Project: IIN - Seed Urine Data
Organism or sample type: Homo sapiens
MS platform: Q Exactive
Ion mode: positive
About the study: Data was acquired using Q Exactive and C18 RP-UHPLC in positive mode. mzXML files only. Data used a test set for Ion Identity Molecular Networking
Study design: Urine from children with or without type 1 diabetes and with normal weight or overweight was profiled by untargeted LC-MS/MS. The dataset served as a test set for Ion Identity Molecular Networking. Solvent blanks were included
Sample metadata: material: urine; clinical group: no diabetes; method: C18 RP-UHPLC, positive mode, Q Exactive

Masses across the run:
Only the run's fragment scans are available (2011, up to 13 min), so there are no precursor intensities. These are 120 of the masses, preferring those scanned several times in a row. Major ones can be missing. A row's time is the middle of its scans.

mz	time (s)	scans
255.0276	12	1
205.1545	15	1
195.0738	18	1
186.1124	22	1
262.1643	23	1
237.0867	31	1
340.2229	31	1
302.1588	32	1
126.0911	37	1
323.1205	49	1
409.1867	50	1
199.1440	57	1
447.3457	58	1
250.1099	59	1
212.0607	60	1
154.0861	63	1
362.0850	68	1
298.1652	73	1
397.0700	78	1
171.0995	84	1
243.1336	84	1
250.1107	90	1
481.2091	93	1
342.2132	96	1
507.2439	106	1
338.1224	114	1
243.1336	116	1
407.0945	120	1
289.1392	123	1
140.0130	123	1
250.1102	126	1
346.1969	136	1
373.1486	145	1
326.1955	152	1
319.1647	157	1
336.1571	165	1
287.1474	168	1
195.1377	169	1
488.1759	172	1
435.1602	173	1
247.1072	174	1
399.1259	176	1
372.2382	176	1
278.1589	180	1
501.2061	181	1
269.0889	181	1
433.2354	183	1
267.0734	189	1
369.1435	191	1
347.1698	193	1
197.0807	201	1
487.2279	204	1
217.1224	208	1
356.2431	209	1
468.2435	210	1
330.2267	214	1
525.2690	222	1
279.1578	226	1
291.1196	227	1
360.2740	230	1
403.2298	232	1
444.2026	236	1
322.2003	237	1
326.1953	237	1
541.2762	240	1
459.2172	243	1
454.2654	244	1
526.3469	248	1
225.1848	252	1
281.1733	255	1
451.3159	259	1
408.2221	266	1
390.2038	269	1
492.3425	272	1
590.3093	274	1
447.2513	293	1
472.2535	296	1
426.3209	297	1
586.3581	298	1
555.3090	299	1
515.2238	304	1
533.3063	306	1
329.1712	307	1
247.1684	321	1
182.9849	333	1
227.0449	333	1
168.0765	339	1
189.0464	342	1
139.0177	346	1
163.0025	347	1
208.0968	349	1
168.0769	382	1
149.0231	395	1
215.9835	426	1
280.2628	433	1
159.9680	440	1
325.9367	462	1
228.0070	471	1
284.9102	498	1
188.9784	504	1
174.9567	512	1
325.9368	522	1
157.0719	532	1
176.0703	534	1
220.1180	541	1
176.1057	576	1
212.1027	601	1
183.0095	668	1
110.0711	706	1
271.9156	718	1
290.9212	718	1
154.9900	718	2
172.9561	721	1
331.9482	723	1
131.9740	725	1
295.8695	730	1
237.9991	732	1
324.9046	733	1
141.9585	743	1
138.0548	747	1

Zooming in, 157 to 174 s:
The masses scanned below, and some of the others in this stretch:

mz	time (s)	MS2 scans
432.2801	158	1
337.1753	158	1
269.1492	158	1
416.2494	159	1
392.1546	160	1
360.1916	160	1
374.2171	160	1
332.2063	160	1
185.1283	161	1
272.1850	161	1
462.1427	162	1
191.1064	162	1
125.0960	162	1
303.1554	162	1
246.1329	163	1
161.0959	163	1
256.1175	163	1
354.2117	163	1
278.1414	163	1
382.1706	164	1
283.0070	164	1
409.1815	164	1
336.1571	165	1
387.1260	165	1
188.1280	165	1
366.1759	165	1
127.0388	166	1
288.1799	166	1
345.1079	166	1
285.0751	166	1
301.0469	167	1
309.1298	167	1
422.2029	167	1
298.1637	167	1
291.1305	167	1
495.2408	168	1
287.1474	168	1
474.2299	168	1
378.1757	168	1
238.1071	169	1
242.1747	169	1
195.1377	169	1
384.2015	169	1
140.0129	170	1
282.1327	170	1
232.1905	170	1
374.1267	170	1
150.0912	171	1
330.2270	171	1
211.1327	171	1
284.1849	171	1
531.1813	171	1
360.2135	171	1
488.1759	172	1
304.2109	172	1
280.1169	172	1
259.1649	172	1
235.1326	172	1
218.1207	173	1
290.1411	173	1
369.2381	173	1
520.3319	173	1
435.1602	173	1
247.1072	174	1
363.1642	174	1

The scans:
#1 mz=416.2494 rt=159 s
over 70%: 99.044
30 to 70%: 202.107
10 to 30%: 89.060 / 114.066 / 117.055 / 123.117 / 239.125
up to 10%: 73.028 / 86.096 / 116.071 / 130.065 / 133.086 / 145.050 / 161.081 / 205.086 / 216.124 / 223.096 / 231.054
Best ion formula, uncertain: C17H38NO10+. This scan alone may not settle the call.

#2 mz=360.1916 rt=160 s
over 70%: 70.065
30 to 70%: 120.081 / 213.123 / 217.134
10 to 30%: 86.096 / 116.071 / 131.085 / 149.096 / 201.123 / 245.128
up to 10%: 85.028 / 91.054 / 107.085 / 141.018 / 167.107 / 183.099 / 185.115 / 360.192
[M+H]+ of C19H25N3O4; probably Phe-Pro-Pro, NC(Cc1ccccc1)C(=O)N1CCCC1C(=O)N1CCCC1C(=O)O or a near isomer. Likely class: Polypeptides.

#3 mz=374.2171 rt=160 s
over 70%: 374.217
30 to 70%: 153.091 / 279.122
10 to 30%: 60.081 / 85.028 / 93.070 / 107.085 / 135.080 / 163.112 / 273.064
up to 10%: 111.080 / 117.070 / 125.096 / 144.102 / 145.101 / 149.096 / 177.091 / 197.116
C18H32NO7+; most likely C18H31NO7 as [M+H]+. No structure assigned.

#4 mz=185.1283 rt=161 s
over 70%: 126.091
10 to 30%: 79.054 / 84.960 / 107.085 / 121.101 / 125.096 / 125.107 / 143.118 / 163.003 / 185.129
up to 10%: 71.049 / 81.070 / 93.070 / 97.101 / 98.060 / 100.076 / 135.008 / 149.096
Mass differences fit C2H2O to 143.118, C2H4O2 to 125.107. [M+H]+ of C9H16N2O2; a weak lead is N-[3-(2-oxopyrrolidin-1-yl)propyl]acetamide, CC(=O)NCCCN1CCCC1=O or something close to it.
Chance of each structure for C9H16N2O2 [M+H]+: N-[3-(2-oxopyrrolidin-1-yl)propyl]acetamide, CC(=O)NCCCN1CCCC1=O: 42%; none of these: 58%

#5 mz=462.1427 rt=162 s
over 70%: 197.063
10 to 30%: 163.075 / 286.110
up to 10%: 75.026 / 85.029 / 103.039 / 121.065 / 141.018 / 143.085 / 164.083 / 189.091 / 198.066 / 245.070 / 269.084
Mass differences fit C6H8O6 to 286.110. C19H28NO10S+; most likely C19H27NO10S as [M+H]+. No structure assigned.

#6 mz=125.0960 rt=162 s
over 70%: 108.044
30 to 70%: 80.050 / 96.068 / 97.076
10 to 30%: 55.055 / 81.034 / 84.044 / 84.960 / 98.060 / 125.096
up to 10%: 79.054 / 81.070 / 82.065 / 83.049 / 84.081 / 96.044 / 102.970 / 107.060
The ion is C8H13O+. Much of the strong signal is not assigned to this ion.

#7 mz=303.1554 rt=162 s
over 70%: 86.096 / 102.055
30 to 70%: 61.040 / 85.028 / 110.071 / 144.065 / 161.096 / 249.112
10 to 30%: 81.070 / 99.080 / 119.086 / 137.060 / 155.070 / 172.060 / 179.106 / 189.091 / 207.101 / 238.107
C13H23N2O6+; most likely C13H22N2O6 as [M+H]+. No structure assigned. This scan alone may not settle the call.

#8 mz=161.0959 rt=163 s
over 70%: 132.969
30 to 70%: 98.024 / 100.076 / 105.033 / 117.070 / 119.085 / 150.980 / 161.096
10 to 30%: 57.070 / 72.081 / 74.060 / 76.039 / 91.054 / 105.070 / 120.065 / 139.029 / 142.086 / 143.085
Mass differences fit H2O to 143.085, C2H2O to 119.085, C4H8 to 105.033. Best ion formula, uncertain: C11H13O+. Much of the strong signal is not assigned to this ion.

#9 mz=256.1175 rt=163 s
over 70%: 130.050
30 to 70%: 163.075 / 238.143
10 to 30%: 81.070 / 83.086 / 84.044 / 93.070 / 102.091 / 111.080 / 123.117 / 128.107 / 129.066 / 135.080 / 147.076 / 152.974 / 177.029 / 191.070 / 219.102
Fragments: 163.075 C10H11O2+, 130.050 C5H8NO3+. Best ion formula, uncertain: C12H18NO5+.

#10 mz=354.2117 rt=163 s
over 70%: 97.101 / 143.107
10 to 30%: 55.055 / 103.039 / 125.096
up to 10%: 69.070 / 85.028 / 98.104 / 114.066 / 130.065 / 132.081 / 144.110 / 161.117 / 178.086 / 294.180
Assigned product ions: 178.086 C10H12NO2+, 143.107 C8H15O2+, 125.096 C8H13O+, 103.039 C4H7O3+, 97.101 C7H13+, 55.055 C4H7+. Best ion formula, uncertain: C15H32NO8+.

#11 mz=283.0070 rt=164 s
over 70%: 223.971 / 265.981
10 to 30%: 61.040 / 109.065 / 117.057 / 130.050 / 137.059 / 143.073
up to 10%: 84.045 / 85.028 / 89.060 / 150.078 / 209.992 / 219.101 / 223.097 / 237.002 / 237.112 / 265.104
Mass differences fit NH3 to 265.981. [M+H]+ of C11H11BrN2O2; a weak lead is 5-Bromo-tryptophan, NC(Cc1c[nH]c2ccc(Br)cc12)C(=O)O or something close to it. Likely class: Indoles and derivatives.
Chance of each structure for C11H11BrN2O2 [M+H]+: 5-Bromo-tryptophan, NC(Cc1c[nH]c2ccc(Br)cc12)C(=O)O: 21%; 2-amino-3-(6-bromo-1H-indol-3-yl)propanoic acid, NC(Cc1c[nH]c2cc(Br)ccc12)C(=O)O: 18%; none of these: 61%

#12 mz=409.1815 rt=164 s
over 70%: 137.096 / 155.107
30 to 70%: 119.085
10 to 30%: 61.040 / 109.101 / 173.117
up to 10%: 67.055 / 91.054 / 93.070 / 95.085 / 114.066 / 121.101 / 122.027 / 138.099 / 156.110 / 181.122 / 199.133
Tentative formulas, best first: C16H29N2O10+ 0.54. Top candidate: [M+H]+ of C16H28N2O10. Assuming C16H29N2O10+: fragments: 155.107 C9H15O2+, 137.096 C9H13O+, 119.085 C9H11+.

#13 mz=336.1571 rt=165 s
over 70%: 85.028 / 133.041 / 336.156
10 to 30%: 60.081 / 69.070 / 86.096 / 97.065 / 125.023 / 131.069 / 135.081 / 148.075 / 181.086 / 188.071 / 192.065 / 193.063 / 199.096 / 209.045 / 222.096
Small ions: 125.023 C6H5O3+, 97.065 C6H9O+, 85.028 C4H5O2+, 69.070 C5H9+, 60.081 C3H10N+. Often a marker: 85.028 (the acylcarnitine marker); isomers are possible. Tentative formulas, best first: C14H27NO6P+ 0.40.

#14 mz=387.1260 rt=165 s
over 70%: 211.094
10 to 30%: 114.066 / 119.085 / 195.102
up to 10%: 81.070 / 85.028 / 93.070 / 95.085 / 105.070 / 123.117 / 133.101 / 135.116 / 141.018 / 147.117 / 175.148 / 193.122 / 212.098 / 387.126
Mass differences fit C6H8O6 to 211.094. C15H24NaO10+; most likely C15H24O10 as [M+Na]+. No structure assigned. Another ion of the same compound would help confirm this.

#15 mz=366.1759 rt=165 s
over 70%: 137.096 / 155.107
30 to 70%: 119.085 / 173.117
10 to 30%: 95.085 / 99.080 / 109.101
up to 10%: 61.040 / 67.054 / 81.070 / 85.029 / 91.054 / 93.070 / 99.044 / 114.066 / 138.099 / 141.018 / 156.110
C15H28NO9+; most likely C15H24O9 as [M+NH4]+. No structure assigned.

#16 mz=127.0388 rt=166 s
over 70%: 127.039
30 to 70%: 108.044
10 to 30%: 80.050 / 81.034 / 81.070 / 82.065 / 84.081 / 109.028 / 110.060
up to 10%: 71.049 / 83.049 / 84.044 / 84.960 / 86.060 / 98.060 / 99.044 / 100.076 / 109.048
Mass differences fit H2O to 109.028, CO to 99.044, CO2 to 83.049, CH2O2 to 81.034. Small ions: 109.028 C6H5O2+, 99.044 C5H7O2+, 83.049 C5H7O+, 81.034 C5H5O+, 71.049 C4H7O+.

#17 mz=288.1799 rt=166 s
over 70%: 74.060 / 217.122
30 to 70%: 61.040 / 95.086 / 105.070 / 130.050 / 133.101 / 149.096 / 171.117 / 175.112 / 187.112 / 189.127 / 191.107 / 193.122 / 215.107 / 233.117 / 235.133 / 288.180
Fragment formulas: 235.133 C14H19O3+, 217.122 C14H17O2+. The ion is C14H26NO5+.

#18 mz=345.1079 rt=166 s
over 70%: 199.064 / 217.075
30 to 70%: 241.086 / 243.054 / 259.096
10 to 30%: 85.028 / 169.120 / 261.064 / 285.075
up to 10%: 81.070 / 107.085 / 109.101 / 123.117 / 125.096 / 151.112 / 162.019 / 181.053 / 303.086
Small ions: 125.096 C8H13O+, 123.117 C9H15+, 107.085 C8H11+, 85.028 C4H5O2+, 81.070 C6H9+.

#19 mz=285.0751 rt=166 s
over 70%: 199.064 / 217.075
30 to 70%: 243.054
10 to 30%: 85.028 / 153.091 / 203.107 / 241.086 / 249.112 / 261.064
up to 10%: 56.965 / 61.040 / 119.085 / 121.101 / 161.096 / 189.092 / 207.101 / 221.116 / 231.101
Likely metal adduct ion.

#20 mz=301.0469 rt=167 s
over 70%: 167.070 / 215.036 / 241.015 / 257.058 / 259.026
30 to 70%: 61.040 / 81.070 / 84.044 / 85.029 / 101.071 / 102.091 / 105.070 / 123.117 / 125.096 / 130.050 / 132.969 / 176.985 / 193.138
Mass differences fit CO2 to 257.058. Small ions: 130.050 C5H8NO3+, 105.070 C8H9+, 85.029 C4H5O2+, 84.044 C4H6NO+, 81.070 C6H9+. Often a marker: 84.044 (glutamate or glutamine fragment); isomers are possible.

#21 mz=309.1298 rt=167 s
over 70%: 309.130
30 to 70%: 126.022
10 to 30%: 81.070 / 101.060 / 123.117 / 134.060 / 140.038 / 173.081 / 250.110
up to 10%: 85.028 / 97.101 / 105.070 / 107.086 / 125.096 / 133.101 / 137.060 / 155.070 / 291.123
Best ion formula, uncertain: C14H22NaO6+. Another ion of the same compound would help confirm this.

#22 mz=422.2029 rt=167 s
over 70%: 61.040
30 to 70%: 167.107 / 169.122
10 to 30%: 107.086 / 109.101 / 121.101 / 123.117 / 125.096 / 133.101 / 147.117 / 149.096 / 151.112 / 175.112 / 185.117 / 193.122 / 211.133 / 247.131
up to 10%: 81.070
Best ion formula, uncertain: C18H32NO10+. This scan alone may not settle the call.

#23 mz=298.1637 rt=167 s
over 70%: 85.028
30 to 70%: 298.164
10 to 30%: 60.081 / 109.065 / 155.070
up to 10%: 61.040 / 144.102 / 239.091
The ion is C15H24NO5+. Another ion of the same compound would help confirm this.

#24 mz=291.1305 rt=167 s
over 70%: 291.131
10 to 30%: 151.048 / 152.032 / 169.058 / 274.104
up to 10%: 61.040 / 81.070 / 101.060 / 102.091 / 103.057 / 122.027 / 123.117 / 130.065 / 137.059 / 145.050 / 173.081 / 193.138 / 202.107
Mass differences fit NH3 to 274.104. C13H20N2NaO4+; most likely C13H20N2O4 as [M+Na]+. No structure assigned. Likely class: Carboxylic acids and derivatives. This scan alone may not settle the call.

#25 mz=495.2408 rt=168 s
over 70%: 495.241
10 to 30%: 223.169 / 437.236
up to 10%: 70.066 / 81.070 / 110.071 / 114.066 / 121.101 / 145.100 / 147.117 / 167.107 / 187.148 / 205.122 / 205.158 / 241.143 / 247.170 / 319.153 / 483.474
Small ions: 147.117 C11H15+, 121.101 C9H13+, 114.066 C4H8N3O+, 81.070 C6H9+, 70.066 C4H8N+. Often a marker: 70.066 (proline immonium); isomers are possible.

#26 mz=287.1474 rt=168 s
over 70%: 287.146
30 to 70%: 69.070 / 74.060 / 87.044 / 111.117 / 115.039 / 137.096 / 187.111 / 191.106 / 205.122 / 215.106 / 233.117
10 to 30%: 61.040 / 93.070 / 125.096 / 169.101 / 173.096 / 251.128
Mass differences fit 3 H2O to 233.117, C6H10O5 to 125.096, C6H8O6 to 111.117. Best ion formula, uncertain: C12H24NaO6+. This scan alone may not settle the call.

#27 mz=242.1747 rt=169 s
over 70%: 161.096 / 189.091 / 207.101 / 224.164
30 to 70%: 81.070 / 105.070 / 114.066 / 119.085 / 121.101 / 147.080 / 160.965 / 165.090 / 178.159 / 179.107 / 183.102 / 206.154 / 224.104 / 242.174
The ion is C13H24NO3+.

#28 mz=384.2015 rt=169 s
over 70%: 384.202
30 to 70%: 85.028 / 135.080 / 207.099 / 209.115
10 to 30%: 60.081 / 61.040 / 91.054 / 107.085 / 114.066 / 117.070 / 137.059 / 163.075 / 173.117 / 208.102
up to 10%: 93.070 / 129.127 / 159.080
C19H30NO7+; most likely C19H29NO7 as [M+H]+. No structure assigned.

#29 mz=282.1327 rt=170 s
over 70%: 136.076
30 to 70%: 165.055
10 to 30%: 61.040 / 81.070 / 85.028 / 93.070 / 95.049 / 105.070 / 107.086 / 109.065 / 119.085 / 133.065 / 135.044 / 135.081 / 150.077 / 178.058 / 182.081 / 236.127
Peaks explained: 182.081 C9H12NO3+, 165.055 C9H9O3+, 136.076 C8H10NO+, 135.044 C8H7O2+. C14H20NO5+; most likely C14H19NO5 as [M+H]+. No structure assigned. Likely class: Carboxylic acids and derivatives.
Chance of each structure for C14H19NO5 [M+H]+: CC(C)C(O)C(=O)NC(Cc1ccc(O)cc1)C(=O)O (in silico): 11%; none of these: 89%

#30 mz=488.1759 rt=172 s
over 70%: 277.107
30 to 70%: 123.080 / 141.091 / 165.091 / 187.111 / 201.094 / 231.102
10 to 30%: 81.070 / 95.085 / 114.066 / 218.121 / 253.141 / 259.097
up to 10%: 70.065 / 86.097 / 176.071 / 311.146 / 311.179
C21H30NO12+; most likely C21H26O12 as [M+NH4]+. No structure assigned.

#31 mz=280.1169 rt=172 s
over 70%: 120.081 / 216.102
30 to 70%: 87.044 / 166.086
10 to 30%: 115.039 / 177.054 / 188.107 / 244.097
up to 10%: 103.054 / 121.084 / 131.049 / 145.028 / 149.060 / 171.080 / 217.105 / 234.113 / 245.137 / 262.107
C14H18NO5+; most likely C14H17NO5 as [M+H]+. No structure assigned. Likely class: Carboxylic acids and derivatives.
Chance of each structure for C14H17NO5 [M+H]+: 5-[[(1S)-1-carboxy-2-phenylethyl]amino]-5-oxopentanoic acid, O=C(O)CCCC(=O)NC(Cc1ccccc1)C(=O)O: 14%; CC(CC(=O)NC(Cc1ccccc1)C(=O)O)C(=O)O (in silico): 4%; CC(CC(=O)O)C(=O)NC(Cc1ccccc1)C(=O)O (in silico): 4%; none of these: 78%

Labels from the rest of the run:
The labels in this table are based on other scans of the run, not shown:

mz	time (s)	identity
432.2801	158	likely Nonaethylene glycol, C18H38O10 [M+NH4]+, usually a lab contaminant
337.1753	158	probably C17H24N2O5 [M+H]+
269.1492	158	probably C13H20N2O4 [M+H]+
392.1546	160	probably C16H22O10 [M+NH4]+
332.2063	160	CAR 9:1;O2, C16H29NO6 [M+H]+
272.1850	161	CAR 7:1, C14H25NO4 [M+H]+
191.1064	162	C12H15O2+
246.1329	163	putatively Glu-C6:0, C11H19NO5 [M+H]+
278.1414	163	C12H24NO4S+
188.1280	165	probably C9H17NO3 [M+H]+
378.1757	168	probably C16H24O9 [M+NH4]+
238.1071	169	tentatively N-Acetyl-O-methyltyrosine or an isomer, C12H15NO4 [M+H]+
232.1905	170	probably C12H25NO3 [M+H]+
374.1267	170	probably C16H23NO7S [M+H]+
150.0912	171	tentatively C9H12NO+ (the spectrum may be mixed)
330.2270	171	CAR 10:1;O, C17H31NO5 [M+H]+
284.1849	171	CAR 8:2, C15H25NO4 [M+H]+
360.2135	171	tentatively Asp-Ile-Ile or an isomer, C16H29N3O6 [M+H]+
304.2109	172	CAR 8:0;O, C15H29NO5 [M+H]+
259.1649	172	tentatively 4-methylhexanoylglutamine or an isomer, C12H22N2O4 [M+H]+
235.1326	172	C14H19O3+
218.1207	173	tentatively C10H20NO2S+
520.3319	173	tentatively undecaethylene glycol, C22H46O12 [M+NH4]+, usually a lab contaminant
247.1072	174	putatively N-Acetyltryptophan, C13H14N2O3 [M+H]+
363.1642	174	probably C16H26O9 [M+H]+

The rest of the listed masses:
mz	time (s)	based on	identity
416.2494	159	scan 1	tentatively C17H38NO10+
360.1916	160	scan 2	likely Phe-Pro-Pro or an isomer, C19H25N3O4 [M+H]+
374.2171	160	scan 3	probably C18H31NO7 [M+H]+
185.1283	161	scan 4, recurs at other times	tentatively N-[3-(2-oxopyrrolidin-1-yl)propyl]acetamide or an isomer, C9H16N2O2 [M+H]+ (perhaps background, or a peak's tail)
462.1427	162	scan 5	probably C19H27NO10S [M+H]+
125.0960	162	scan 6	probably C8H13O+ (the spectrum may be mixed)
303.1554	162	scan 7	probably C13H22N2O6 [M+H]+
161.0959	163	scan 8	tentatively C11H13O+ (the spectrum may be mixed)
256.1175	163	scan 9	tentatively C12H18NO5+
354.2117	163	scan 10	tentatively C15H32NO8+
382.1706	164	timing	probably [M+NH4]+ of the molecule that gives 387.1260 (C15H24O10)
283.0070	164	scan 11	tentatively 5-Bromo-tryptophan or an isomer, C11H11BrN2O2 [M+H]+
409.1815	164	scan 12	unassigned
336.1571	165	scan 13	unassigned
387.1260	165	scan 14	probably C15H24O10 [M+Na]+
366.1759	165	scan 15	probably C15H24O9 [M+NH4]+
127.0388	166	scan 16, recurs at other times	unassigned (perhaps background, or a peak's tail)
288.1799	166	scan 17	C14H26NO5+
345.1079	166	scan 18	unassigned
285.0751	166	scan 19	probably a metal adduct ion
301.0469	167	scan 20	unassigned
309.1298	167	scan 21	tentatively C14H22NaO6+
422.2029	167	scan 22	tentatively C18H32NO10+
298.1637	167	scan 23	probably C15H24NO5+
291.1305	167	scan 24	probably C13H20N2O4 [M+Na]+
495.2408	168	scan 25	unassigned
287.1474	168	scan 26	tentatively C12H24NaO6+
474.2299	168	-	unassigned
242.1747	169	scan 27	C13H24NO3+
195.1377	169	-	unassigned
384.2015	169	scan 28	probably C19H29NO7 [M+H]+
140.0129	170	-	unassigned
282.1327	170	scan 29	probably C14H19NO5 [M+H]+
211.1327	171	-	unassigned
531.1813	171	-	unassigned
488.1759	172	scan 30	probably C21H26O12 [M+NH4]+
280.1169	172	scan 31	probably C14H17NO5 [M+H]+
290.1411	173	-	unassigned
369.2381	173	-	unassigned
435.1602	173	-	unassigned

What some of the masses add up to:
- At 165 s, 2 masses probably come from one molecule, C15H24O10: 387.1260 [M+Na]+ and 382.1706 [M+NH4]+.